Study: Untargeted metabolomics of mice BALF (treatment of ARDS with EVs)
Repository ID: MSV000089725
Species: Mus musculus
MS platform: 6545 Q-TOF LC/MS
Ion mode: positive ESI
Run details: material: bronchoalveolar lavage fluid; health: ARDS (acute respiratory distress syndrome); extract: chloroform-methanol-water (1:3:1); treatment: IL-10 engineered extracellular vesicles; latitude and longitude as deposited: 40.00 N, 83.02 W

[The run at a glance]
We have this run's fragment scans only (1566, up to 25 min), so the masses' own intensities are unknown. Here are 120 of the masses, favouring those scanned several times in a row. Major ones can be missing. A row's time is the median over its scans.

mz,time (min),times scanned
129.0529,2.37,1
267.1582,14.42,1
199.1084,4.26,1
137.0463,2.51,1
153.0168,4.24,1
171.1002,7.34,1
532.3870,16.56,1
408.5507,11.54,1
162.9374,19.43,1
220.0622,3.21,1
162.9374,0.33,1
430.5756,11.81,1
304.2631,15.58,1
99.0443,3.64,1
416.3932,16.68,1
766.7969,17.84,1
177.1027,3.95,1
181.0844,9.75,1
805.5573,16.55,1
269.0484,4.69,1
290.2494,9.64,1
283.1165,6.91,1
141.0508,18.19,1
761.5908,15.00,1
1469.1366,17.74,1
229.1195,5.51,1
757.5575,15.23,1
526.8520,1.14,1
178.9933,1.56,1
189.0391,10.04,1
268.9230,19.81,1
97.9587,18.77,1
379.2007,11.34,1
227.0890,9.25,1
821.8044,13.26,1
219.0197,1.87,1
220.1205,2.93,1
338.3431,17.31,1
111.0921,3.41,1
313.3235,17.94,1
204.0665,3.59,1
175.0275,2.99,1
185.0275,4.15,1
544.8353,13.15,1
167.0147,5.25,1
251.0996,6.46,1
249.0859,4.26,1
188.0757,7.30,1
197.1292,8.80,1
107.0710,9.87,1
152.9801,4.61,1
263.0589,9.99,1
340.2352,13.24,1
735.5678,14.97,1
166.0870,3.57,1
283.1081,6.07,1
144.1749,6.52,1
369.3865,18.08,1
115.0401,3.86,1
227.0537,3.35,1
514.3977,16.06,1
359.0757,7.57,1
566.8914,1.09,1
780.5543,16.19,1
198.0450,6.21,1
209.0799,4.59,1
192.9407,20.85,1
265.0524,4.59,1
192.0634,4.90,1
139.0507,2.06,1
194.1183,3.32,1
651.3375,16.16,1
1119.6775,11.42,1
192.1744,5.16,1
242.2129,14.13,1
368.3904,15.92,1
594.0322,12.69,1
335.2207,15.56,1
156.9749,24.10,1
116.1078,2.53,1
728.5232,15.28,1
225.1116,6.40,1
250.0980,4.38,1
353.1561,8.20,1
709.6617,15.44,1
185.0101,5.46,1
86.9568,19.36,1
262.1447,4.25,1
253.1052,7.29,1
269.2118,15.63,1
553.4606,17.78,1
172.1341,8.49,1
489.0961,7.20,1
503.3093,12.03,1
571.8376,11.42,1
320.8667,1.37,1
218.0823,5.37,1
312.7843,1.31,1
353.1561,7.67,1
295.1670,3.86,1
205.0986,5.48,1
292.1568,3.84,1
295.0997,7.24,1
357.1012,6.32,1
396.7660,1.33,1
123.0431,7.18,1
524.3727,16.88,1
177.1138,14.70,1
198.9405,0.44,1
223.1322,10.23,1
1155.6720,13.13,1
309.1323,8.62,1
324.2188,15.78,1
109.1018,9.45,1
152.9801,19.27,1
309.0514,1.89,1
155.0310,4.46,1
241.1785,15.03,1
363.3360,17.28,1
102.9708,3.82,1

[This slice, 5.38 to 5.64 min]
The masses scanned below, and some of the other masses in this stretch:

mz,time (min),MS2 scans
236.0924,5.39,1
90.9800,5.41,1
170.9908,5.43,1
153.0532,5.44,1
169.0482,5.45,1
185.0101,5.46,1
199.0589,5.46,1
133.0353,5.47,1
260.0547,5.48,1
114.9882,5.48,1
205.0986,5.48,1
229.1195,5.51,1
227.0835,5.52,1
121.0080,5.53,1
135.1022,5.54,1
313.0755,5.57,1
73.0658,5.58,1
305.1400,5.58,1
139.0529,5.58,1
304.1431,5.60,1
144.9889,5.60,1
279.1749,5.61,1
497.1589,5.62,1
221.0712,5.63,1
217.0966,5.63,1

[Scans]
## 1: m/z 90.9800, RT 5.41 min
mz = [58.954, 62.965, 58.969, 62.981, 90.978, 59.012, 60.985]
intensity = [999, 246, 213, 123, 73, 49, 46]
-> Likely inorganic or metal-containing ion.

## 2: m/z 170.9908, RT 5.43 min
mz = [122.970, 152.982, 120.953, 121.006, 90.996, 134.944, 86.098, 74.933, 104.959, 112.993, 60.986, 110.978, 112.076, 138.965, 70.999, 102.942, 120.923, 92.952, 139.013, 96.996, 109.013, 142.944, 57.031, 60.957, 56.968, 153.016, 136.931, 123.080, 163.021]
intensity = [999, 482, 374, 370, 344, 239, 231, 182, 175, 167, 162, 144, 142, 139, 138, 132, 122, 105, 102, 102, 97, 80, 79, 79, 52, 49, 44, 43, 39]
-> Likely inorganic or metal-containing ion.

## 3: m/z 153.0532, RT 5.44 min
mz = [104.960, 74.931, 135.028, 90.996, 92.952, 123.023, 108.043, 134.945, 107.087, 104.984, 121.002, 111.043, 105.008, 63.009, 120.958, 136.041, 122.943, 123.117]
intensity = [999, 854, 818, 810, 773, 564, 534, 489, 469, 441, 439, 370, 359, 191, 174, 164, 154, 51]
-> Tentative composition C6H10NaO3+. A better scan would help confirm this. Much of the strong signal is not assigned to this ion.

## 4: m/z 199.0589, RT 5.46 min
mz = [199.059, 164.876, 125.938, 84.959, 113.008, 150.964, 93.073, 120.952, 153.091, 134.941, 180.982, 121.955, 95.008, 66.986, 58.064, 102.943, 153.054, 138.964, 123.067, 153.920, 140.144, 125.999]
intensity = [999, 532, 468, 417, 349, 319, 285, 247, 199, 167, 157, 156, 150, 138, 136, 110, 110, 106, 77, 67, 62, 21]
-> Not annotated.

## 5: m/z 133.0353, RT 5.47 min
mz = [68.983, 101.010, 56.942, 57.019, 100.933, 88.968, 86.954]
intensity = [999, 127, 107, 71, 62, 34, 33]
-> Reads as magnesium adduct ion (MgC3H9O4+).

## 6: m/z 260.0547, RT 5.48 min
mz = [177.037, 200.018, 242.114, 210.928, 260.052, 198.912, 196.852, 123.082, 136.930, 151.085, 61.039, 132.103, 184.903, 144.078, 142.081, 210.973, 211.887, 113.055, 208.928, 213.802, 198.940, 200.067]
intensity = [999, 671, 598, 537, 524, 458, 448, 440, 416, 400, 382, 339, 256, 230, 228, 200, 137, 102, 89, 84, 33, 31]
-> No confident match or formula.

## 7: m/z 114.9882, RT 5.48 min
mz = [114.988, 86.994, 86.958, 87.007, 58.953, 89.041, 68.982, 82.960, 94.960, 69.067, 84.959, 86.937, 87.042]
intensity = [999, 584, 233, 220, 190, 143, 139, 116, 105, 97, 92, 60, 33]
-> Likely inorganic or metal-containing ion.

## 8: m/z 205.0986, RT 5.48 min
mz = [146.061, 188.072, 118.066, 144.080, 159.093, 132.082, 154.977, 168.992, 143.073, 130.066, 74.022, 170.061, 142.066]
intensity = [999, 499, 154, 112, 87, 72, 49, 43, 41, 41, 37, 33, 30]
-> Level 2: Tryptophan | C11H12N2O2 | [M+H]+ | c1ccc2[nH]cc(CC(N)C(=O)O)c2c1.
Fragment ions:
- m/z 74.022 C2H4NO2+
- m/z 118.066 C8H8N+ from *c1c[nH]c2ccccc12
- m/z 130.066 C9H8N+ indolylmethyl (quinolinium)
- m/z 132.082 C9H10N+ from *Cc1c[nH]c2ccccc12
- m/z 142.066 C10H8N+ (loss of CH5NO2)
- m/z 144.080 C10H10N+ (loss of CH3NO2)
- m/z 146.061 C9H8NO+ (loss of C2H5NO)
- m/z 159.093 C10H11N2+ tryptophan immonium
- m/z 170.061 C11H8NO+ (loss of H2O + NH3)
- m/z 188.072 C11H10NO2+ (loss of NH3)

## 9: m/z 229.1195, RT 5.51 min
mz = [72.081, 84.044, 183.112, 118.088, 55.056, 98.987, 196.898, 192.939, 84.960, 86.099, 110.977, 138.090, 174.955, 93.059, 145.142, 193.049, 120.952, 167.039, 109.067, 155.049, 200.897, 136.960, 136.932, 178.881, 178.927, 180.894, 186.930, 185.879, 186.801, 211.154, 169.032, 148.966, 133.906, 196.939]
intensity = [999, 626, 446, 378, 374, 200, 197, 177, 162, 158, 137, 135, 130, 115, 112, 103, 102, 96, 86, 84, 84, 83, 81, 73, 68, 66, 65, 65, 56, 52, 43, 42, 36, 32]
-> Ion C10H17N2O4+, likely [M+H]+ of C10H16N2O4; structure open.

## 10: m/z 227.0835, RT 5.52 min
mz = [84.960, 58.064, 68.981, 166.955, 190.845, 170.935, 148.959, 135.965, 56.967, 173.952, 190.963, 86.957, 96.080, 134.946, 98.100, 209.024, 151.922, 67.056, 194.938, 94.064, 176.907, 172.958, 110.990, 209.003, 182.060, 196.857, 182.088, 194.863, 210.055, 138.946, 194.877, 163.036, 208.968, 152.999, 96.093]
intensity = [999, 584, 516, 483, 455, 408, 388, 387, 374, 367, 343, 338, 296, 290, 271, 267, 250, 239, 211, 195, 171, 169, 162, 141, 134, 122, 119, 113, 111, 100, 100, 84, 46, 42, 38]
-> Losses from the precursor: CH3NO to 182.060.

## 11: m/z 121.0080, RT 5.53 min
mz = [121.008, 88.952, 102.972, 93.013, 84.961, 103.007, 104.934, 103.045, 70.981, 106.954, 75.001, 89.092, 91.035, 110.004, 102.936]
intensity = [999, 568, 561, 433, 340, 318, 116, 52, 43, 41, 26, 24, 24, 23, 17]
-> Likely inorganic or metal-containing ion.

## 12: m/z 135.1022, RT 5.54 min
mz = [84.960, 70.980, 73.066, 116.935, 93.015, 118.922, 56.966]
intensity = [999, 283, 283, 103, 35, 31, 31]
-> Tentative composition C6H15O3+. Much of the strong signal is not assigned to this ion.

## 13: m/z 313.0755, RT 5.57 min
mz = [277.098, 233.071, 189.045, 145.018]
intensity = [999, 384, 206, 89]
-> Losses from the precursor: HCl to 277.098. Candidate ion formulas, none certain: C17H14ClN2O2+ 0.39.

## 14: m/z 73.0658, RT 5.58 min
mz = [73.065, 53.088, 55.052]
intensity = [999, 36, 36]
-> Tentative composition C4H9O+. Possibly formed in the source.

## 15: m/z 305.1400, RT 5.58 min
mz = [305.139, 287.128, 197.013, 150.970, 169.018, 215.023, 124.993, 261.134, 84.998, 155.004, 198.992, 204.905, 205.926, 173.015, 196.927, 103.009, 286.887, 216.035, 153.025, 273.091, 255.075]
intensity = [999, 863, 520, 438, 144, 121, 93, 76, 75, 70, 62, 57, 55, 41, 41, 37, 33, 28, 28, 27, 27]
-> Tentative composition C17H21O5+.

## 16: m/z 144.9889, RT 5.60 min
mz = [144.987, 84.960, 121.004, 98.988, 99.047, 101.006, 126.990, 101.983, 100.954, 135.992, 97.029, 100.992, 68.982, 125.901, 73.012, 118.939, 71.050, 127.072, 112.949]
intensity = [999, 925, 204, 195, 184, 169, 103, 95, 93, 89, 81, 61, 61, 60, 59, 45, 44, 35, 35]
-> Likely inorganic or metal-containing ion. A better scan would help confirm this.

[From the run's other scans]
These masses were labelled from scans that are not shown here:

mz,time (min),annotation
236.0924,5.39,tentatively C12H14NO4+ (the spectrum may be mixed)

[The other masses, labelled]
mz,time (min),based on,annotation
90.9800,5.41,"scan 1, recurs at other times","probably an inorganic or metal-containing ion (perhaps background, or a peak's tail)"
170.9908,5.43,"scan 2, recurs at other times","probably an inorganic or metal-containing ion (perhaps background, or a peak's tail)"
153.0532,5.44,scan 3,tentatively C6H10NaO3+ (the spectrum may be mixed)
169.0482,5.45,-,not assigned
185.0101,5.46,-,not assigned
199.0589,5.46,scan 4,not assigned
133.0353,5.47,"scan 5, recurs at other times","probably a magnesium adduct ion (perhaps background, or a peak's tail)"
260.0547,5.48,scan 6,not assigned
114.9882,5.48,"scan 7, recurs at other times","probably an inorganic or metal-containing ion (perhaps background, or a peak's tail)"
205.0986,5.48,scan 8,"putatively Tryptophan, C11H12N2O2 [M+H]+"
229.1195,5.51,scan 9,probably C10H16N2O4 [M+H]+
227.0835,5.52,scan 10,not assigned
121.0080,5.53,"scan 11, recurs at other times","probably an inorganic or metal-containing ion (perhaps background, or a peak's tail)"
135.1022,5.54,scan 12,tentatively C6H15O3+ (the spectrum may be mixed)
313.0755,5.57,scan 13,not assigned
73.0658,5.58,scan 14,tentatively C4H9O+
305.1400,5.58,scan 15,tentatively C17H21O5+
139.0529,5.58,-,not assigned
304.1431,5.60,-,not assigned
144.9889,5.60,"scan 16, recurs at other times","probably an inorganic or metal-containing ion (perhaps background, or a peak's tail)"
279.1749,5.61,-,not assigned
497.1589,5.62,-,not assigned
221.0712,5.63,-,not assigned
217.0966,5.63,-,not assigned